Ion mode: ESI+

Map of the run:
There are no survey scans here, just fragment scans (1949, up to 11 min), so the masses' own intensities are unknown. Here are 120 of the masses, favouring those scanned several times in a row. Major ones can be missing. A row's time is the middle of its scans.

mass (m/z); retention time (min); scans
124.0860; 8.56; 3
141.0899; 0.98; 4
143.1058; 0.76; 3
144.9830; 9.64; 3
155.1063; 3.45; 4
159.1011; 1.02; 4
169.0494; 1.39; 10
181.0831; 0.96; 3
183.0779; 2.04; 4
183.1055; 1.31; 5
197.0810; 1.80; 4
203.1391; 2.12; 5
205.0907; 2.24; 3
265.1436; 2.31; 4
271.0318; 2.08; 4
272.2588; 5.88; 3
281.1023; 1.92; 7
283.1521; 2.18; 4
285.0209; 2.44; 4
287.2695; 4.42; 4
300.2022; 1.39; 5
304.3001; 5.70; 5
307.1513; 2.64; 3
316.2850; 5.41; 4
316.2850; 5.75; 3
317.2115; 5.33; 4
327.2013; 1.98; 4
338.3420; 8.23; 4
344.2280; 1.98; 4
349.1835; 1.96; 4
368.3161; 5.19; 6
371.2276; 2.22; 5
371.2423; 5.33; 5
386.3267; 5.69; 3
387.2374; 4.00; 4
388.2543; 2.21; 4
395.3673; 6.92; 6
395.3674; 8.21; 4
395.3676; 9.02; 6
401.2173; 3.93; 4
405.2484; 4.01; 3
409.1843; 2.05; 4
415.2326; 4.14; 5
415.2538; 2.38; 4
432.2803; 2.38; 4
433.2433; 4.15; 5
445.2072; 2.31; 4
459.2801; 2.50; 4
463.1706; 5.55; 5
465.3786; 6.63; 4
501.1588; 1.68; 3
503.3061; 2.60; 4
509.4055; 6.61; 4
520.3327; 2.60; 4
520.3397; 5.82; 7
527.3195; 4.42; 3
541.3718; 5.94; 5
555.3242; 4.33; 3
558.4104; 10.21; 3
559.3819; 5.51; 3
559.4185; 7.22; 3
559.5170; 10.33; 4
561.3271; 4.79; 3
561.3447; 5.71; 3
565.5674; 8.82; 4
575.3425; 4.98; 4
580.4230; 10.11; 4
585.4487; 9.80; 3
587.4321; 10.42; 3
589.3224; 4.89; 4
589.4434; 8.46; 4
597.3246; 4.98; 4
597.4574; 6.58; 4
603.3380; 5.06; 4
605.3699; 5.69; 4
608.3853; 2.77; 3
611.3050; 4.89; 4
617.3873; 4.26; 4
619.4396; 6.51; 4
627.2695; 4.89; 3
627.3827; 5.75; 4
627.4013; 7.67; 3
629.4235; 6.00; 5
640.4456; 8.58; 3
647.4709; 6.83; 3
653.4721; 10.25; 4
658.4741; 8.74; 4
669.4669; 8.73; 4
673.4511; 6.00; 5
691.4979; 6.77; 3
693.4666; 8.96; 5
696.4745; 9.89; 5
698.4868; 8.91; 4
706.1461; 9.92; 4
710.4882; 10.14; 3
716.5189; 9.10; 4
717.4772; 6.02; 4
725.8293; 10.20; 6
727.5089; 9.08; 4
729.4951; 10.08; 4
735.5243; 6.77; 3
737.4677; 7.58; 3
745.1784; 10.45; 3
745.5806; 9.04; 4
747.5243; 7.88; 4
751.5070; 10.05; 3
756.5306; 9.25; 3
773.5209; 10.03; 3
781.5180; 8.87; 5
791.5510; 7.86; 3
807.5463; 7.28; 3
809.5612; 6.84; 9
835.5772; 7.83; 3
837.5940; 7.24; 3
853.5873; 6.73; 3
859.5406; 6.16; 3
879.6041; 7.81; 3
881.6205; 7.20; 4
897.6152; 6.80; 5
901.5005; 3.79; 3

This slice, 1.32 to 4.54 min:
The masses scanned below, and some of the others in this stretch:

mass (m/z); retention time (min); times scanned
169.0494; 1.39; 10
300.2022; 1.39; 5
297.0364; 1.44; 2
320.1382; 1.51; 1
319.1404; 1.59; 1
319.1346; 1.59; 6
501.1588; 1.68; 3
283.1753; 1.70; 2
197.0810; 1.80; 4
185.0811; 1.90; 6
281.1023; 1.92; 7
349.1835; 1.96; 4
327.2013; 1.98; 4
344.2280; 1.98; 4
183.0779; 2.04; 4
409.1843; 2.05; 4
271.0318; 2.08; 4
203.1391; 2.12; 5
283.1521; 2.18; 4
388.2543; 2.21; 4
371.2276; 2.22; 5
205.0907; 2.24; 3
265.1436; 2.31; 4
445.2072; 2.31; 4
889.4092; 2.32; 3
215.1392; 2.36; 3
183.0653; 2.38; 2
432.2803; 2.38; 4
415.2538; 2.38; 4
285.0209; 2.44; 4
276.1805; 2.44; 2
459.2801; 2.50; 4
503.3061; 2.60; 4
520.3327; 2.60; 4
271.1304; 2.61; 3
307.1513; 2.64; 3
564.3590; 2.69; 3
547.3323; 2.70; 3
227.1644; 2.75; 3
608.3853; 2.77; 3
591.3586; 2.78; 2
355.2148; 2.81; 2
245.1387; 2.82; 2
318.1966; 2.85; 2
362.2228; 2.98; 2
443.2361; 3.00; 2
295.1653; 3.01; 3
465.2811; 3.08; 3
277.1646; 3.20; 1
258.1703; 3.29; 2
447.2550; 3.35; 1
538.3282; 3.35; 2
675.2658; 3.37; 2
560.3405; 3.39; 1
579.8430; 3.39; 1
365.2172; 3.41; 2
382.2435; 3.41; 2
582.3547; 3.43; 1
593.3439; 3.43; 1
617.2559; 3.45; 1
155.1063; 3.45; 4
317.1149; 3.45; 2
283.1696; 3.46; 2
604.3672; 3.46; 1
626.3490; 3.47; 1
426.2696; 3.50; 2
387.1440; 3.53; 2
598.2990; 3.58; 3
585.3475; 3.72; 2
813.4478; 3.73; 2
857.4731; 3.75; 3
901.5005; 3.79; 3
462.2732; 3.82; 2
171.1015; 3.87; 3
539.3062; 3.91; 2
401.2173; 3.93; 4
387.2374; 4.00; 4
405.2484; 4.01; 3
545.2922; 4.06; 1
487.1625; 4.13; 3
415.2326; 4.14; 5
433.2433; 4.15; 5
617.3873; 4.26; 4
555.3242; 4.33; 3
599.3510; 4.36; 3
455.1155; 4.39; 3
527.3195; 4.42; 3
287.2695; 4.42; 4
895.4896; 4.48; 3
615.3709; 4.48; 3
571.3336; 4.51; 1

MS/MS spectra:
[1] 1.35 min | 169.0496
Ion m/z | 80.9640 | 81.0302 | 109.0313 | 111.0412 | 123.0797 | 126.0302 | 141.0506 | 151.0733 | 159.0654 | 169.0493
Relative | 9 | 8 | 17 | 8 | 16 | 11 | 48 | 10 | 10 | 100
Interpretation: Ion C8H9O4+, likely [M+H]+ of C8H8O4; structure open.

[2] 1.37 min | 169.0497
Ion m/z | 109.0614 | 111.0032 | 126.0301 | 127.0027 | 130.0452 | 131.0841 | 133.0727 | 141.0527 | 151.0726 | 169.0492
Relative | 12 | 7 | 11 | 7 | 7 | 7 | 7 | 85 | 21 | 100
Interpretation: Ion C8H9O4+, likely [M+H]+ of C8H8O4; structure open.

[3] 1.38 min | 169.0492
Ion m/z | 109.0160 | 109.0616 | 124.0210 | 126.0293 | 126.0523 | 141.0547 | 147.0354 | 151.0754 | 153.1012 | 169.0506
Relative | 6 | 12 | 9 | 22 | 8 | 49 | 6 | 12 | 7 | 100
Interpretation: Neutral losses: CO to 141.0547. Low-mass fragments fit 141.0547 C7H9O3+. No formula scored well. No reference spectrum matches.

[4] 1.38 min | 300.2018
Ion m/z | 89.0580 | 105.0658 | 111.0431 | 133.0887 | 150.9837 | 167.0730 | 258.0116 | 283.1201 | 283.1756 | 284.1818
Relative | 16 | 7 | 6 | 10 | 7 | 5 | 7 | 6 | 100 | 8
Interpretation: Best ion formula, uncertain: C12H30NO7+. A better scan would help confirm this.

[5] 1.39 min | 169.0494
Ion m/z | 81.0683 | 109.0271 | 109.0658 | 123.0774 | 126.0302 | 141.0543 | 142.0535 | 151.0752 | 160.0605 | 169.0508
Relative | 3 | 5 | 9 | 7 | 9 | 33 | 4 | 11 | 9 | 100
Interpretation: Neutral losses: CO to 141.0543, C2H4O2 to 109.0271. Low-mass fragments fit 141.0543 C7H9O3+. No formula scored well. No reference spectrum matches.

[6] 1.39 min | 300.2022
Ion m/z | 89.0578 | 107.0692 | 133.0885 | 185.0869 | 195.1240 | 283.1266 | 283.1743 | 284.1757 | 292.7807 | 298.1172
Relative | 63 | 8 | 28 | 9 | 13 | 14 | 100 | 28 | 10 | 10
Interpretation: Best ion formula, uncertain: C12H30NO7+. A better scan would help confirm this.
Annotated peaks: 283.1743: C12H27O7+; 195.1240: C11H17NO2+•; 107.0692: C4H11O3+

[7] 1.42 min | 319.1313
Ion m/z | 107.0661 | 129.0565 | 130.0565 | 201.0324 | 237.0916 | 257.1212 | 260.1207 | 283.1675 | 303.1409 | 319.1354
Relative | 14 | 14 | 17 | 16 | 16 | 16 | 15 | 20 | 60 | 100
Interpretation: No formula scored well. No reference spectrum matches.

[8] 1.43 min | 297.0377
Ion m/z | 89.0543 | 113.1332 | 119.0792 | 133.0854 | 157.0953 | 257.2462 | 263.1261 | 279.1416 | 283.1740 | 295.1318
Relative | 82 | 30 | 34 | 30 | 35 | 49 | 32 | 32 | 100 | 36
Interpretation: Low-mass fragments fit 133.0854 C6H13O3+. Commonly read as 133.0854 (polyethylene glycol unit), though other structures fit. No formula scored well. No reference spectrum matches.

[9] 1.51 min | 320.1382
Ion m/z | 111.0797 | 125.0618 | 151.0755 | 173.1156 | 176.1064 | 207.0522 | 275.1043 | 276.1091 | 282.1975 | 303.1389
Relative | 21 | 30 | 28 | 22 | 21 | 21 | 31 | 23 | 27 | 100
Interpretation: Low-mass fragments fit 151.0755 C9H11O2+. No formula scored well. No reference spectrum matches.

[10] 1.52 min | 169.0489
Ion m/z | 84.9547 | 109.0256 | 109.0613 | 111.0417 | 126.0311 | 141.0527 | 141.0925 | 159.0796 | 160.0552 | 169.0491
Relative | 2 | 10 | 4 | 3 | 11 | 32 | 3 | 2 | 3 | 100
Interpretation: Ion C8H9O4+, likely [M+H]+ of C8H8O4; structure open.

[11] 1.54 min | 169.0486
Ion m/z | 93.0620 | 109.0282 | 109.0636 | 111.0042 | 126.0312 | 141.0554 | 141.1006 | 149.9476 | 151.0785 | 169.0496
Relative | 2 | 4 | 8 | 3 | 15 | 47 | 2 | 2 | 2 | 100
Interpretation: Best ion formula, uncertain: C8H9O4+. A better scan would help confirm this.

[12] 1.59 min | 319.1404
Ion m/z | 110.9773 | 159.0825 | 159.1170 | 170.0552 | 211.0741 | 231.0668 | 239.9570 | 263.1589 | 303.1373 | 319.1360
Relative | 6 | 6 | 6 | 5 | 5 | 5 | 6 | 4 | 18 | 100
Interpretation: Low-mass fragments fit 170.0552 C6H8N3O3+, 159.1170 C12H15+. No formula scored well. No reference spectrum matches.

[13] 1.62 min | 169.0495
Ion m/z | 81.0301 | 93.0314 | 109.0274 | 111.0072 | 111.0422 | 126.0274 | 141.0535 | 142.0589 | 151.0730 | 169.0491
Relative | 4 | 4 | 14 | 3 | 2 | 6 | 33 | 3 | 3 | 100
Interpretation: [M+H]+ of C8H8O4; best candidate, uncertain: 2,6-Dimethoxyquinone, COC1=CC(=O)C=C(OC)C1=O. A better scan would help confirm this.
Annotated peaks: 169.0491: C8H9O4+ precursor; 141.0535: C7H9O3+; 111.0072: C5H3O3+; 109.0274: C6H5O2+
Possible structures for C8H8O4 [M+H]+ (probability): 2,6-Dimethoxyquinone, COC1=CC(=O)C=C(OC)C1=O: 0.68; 2,5-Dimethoxy-1,4-benzoquinone, COC1=CC(=O)C(OC)=CC1=O: 0.07; 3,5-dimethoxycyclohexa-3,5-diene-1,2-dione, COC1=CC(=O)C(=O)C(OC)=C1: 0.03; 4,5-dimethoxycyclohexa-3,5-diene-1,2-dione, COC1=CC(=O)C(=O)C=C1OC: 0.03; not listed: 0.19

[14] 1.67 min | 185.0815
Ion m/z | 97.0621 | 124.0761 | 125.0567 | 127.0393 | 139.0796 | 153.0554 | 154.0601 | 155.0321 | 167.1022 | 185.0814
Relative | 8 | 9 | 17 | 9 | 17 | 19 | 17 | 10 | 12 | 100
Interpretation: Composition C9H13O4+; not identified further. A better scan would help confirm this.

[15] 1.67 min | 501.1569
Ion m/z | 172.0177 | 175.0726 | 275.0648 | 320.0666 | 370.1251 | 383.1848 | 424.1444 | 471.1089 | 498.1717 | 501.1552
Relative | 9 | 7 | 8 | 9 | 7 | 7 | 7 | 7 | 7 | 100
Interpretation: Best ion formula, uncertain: C20H30NaO13+. A better scan would help confirm this.

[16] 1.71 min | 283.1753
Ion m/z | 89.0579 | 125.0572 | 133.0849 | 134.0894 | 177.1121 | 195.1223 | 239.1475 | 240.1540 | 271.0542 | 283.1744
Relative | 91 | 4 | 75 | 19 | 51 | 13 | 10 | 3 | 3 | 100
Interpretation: Composition C12H27O7+; not identified further. A better scan would help confirm this.
Annotated peaks: 283.1744: C12H27O7+ precursor; 239.1475: C10H23O6+; 195.1223: C8H19O5+; 177.1121: C8H17O4+; 133.0849: C6H13O3+

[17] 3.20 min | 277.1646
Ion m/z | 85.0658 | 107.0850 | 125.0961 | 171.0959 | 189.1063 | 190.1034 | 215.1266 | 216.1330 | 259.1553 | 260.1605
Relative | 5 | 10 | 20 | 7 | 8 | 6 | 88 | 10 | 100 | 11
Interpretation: Best ion formula, uncertain: C13H25O6+.

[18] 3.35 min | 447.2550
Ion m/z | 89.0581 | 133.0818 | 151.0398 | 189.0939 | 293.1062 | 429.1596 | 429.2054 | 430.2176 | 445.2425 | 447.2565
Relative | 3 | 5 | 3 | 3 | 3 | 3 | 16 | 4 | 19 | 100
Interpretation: No formula scored well. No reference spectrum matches.

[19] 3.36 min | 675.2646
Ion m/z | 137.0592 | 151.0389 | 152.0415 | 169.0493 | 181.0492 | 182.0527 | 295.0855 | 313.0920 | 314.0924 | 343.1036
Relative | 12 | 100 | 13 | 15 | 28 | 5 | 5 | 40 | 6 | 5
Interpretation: [M+H]+ of C34H42O14; a weak lead is COc1cc(CC(CO)C(CO)Cc2ccc(OC3OC(COC(=O)c4ccc(O)c(OC)c4)C(O)C(O)C3O)c(OC)c2)ccc1O or something close to it.
Annotated peaks: 313.0920: C14H17O8+; 181.0492: C9H9O4+; 169.0493: C8H9O4+; 151.0389: C8H7O3+; 137.0592: C8H9O2+

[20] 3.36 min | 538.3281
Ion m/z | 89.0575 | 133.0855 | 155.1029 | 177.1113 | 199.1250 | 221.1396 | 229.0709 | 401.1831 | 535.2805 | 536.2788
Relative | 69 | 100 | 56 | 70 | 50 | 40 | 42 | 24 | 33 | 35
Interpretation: Low-mass fragments fit 133.0855 C6H13O3+. Commonly read as 133.0855 (polyethylene glycol unit), though other structures fit. No formula scored well. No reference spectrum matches.

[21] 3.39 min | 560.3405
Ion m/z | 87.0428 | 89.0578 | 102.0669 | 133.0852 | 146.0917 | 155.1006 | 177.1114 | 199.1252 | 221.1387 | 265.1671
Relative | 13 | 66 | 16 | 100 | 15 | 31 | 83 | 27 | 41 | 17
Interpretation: Best ion formula, uncertain: C28H50NO10+. A better scan would help confirm this.
Annotated peaks: 265.1671: C15H23NO3+•; 177.1114: C8H17O4+; 133.0852: C6H13O3+; 87.0428: C4H7O2+

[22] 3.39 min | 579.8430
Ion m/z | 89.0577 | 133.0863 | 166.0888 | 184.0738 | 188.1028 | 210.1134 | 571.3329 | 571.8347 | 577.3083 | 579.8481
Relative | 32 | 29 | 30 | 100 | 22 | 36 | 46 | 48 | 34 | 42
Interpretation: No formula scored well. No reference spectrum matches.

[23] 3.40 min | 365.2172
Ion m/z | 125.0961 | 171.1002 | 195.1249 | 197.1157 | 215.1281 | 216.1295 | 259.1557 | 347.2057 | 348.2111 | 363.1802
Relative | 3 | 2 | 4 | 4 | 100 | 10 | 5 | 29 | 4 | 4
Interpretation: Ion C17H33O8+, likely [M+H]+ of C17H32O8; structure open.

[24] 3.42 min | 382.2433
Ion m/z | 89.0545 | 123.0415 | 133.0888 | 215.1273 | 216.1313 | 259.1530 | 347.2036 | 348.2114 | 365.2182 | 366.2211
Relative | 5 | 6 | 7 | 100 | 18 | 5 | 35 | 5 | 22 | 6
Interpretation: Comes out with scan 23, and the two masses fit one molecule, C17H32O8, as [M+H]+ there and [M+NH4]+ here. So this ion is probably C17H36NO8+.

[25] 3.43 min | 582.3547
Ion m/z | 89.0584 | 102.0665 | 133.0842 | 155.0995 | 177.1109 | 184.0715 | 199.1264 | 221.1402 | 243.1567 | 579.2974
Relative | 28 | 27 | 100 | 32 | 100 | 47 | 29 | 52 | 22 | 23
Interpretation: No formula scored well. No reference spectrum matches.

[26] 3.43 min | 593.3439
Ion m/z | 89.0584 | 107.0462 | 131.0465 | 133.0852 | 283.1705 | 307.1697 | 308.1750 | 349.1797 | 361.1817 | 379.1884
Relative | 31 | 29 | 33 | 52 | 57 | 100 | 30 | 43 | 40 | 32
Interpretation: No formula scored well. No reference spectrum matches.

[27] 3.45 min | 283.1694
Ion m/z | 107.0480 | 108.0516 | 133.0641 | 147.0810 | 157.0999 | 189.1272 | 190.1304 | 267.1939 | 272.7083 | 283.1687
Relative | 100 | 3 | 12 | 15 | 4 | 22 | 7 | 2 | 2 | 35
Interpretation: Composition C19H23O2+; not identified further. A better scan would help confirm this.
Annotated peaks: 283.1687: C19H23O2+ precursor; 189.1272: C13H17O+; 133.0641: C9H9O+; 107.0480: C7H7O+

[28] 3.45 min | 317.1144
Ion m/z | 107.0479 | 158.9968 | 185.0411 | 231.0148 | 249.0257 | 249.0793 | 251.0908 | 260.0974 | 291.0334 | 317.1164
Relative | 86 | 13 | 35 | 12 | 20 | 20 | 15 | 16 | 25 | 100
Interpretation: No formula scored well. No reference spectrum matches.

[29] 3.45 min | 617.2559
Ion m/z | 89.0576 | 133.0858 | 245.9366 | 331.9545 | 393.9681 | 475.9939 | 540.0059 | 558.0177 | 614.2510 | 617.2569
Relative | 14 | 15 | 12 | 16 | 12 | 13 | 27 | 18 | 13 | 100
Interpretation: Best ion formula, uncertain: C30H42NaO12+. A better scan would help confirm this.

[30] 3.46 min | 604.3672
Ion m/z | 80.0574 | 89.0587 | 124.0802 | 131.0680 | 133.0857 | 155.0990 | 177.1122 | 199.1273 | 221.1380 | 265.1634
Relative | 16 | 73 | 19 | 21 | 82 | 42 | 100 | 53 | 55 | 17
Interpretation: Best ion formula, uncertain: C30H54NO11+. A better scan would help confirm this.
Annotated peaks: 265.1634: C12H25O6+; 221.1380: C10H21O5+; 177.1122: C8H17O4+; 133.0857: C6H13O3+; 89.0587: C4H9O2+

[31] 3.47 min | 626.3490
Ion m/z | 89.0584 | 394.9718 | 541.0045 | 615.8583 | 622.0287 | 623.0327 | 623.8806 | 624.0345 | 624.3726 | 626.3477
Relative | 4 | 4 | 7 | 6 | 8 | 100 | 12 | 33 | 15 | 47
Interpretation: Best ion formula, uncertain: C30H53NNaO11+. Another ion of the same compound would help confirm this. Some main peaks are unassigned, so the spectrum may be mixed.

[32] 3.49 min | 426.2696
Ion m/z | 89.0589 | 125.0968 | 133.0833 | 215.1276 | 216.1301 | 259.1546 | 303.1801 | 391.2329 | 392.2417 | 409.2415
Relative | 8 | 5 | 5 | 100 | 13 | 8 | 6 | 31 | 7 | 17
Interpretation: Ion C19H40NO9+, likely [M+NH4]+ of C19H36O9; structure open. A better scan would help confirm this.
Annotated peaks: 409.2415: C19H37O9+; 391.2329: C19H35O8+; 215.1276: C11H19O4+; 89.0589: C4H9O2+
Possible structures for C19H36O9 [M+NH4]+ (probability): O=C(O)CCCCCCCC(=O)OCCOCCOCCOCCOCCO (in silico): 0.16; not listed: 0.84

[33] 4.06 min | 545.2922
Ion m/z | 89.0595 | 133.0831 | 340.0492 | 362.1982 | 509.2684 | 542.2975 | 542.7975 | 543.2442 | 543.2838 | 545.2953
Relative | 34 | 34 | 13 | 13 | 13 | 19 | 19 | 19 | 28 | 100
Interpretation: Neutral losses: 2 H2O to 509.2684. Low-mass fragments fit 89.0595 C4H9O2+. Commonly read as 89.0595 (polyethylene glycol unit), though other structures fit. No formula scored well. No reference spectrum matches.

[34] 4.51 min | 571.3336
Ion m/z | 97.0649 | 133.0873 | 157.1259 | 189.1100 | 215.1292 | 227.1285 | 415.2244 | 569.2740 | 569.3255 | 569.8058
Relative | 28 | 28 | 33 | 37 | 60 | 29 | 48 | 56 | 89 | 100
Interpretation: Low-mass fragments fit 97.0649 C6H9O+. No formula scored well. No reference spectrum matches.

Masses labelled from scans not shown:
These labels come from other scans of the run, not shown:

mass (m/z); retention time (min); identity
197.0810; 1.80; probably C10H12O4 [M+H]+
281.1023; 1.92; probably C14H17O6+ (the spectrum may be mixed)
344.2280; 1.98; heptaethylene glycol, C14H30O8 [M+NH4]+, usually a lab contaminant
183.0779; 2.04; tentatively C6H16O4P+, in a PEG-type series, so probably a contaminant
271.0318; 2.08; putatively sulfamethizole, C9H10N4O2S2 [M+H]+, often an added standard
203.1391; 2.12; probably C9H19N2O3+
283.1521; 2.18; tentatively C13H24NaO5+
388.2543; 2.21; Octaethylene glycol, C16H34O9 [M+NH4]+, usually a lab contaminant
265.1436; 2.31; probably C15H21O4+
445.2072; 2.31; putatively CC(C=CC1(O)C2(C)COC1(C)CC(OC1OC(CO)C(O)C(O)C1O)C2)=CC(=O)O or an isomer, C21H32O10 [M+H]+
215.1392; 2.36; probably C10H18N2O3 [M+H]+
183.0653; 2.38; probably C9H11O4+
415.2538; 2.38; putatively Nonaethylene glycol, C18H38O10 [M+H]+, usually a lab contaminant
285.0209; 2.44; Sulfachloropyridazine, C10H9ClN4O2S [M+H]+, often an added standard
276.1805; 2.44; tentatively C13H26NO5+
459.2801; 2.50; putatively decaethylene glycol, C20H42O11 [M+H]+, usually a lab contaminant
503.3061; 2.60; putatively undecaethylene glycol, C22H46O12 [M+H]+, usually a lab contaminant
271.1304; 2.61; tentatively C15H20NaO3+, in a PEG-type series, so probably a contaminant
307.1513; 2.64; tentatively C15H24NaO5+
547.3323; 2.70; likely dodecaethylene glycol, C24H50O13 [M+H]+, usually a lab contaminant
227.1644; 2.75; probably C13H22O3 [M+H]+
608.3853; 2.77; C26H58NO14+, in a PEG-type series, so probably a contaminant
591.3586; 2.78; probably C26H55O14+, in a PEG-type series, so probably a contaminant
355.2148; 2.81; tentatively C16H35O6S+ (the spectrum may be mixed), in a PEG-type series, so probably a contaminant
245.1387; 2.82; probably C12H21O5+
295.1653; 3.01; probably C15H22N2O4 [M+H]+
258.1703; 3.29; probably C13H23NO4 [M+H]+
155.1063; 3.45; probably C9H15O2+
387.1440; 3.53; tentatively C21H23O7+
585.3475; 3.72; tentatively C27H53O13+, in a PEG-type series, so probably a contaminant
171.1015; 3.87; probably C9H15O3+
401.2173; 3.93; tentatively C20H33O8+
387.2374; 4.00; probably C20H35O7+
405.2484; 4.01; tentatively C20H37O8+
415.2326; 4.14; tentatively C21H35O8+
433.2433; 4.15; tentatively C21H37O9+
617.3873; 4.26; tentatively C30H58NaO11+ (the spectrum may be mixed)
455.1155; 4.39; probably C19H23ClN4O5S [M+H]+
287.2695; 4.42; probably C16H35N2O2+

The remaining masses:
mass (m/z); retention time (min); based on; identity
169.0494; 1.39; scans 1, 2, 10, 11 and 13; tentatively 2,6-Dimethoxyquinone, C8H8O4 [M+H]+
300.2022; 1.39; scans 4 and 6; tentatively C12H30NO7+
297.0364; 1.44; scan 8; unlabelled
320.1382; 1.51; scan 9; unlabelled
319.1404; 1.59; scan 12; unlabelled
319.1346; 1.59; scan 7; unlabelled
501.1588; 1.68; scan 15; tentatively C20H30NaO13+
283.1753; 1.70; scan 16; probably C12H27O7+, in a PEG-type series, so probably a contaminant
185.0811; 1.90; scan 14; probably C9H13O4+
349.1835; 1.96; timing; probably [M+Na]+ of the molecule that gives 344.2280 (heptaethylene glycol), usually a lab contaminant
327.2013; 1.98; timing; probably [M+H]+ of the molecule that gives 344.2280 (heptaethylene glycol), usually a lab contaminant
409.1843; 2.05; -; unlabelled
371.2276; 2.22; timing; probably [M+H]+ of the molecule that gives 388.2543 (Octaethylene glycol), usually a lab contaminant
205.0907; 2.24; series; probably a PEG-type polymer or detergent, one of a series with steps of C2H4O
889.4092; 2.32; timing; probably [2M+H]+ of the molecule that gives 445.2072 (C21H32O10)
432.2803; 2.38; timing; probably [M+NH4]+ of the molecule that gives 415.2538 (putatively Nonaethylene glycol), usually a lab contaminant
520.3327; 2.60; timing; probably [M+NH4]+ of the molecule that gives 503.3061 (putatively undecaethylene glycol), usually a lab contaminant
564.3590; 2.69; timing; probably [M+NH4]+ of the molecule that gives 547.3323 (likely dodecaethylene glycol), usually a lab contaminant
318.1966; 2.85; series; probably a PEG-type polymer or detergent, one of a series with steps of C2H4O
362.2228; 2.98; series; probably a PEG-type polymer or detergent, one of a series with steps of C2H4O
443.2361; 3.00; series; probably a PEG-type polymer or detergent, one of a series with steps of C2H4O
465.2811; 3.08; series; probably a PEG-type polymer or detergent, one of a series with steps of C2H4O
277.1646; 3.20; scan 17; tentatively C13H25O6+, in a PEG-type series, so probably a contaminant
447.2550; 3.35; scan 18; unlabelled
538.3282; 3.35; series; probably a PEG-type polymer or detergent, one of a series with steps of C2H4O
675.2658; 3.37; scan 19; tentatively COc1cc(CC(CO)C(CO)Cc2ccc(OC3OC(COC(=O)c4ccc(O)c(OC)c4)C(O)C(O)C3O)c(OC)c2)ccc1O or an isomer, C34H42O14 [M+H]+
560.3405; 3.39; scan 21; tentatively C28H50NO10+, in a PEG-type series, so probably a contaminant
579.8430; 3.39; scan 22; unlabelled
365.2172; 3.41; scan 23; probably C17H32O8 [M+H]+, in a PEG-type series, so probably a contaminant
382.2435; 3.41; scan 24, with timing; probably [M+NH4]+ of the molecule that gives 365.2172 (C17H32O8), in a PEG-type series, so probably a contaminant
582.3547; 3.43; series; probably a PEG-type polymer or detergent, one of a series with steps of C2H4O
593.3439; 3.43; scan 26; unlabelled
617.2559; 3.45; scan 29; tentatively C30H42NaO12+
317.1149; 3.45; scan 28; unlabelled
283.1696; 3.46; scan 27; probably C19H23O2+
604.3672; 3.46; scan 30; tentatively C30H54NO11+, in a PEG-type series, so probably a contaminant
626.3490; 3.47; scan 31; tentatively C30H53NNaO11+ (the spectrum may be mixed)
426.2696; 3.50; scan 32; probably C19H36O9 [M+NH4]+, in a PEG-type series, so probably a contaminant
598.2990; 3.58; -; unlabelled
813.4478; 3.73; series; probably a PEG-type polymer or detergent, one of a series with steps of C2H4O
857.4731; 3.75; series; probably a PEG-type polymer or detergent, one of a series with steps of C2H4O
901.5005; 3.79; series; probably a PEG-type polymer or detergent, one of a series with steps of C2H4O
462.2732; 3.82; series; probably a PEG-type polymer or detergent, one of a series with steps of C2H4O
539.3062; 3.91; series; probably a PEG-type polymer or detergent, one of a series with steps of C2H4O
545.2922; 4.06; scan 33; unlabelled
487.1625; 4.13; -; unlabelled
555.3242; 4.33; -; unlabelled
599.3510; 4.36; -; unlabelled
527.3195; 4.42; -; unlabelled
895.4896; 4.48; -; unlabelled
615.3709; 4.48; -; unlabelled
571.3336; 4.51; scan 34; unlabelled

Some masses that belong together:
- At 1.98 min, 3 masses probably come from one molecule, heptaethylene glycol (C14H30O8), usually a lab contaminant: 344.2280 [M+NH4]+, 327.2013 [M+H]+ and 349.1835 [M+Na]+.
- At 2.21 min, 2 masses probably come from one molecule, Octaethylene glycol (C16H34O9), usually a lab contaminant: 388.2543 [M+NH4]+ and 371.2276 [M+H]+.
- At 2.31 min, 2 masses probably come from one molecule, putatively CC(C=CC1(O)C2(C)COC1(C)CC(OC1OC(CO)C(O)C(O)C1O)C2)=CC(=O)O or an isomer (C21H32O10): 445.2072 [M+H]+ and 889.4092 [2M+H]+.
- At 2.38 min, 2 masses probably come from one molecule, putatively Nonaethylene glycol (C18H38O10), usually a lab contaminant: 415.2538 [M+H]+ and 432.2803 [M+NH4]+.
- At 2.60 min, 2 masses probably come from one molecule, putatively undecaethylene glycol (C22H46O12), usually a lab contaminant: 503.3061 [M+H]+ and 520.3327 [M+NH4]+.
- At 2.70 min, 2 masses probably come from one molecule, likely dodecaethylene glycol (C24H50O13), usually a lab contaminant: 547.3323 [M+H]+ and 564.3590 [M+NH4]+.
- At 3.41 min, 2 masses probably come from one molecule, C17H32O8, in a PEG-type series, so probably a contaminant: 365.2172 [M+H]+ and 382.2435 [M+NH4]+.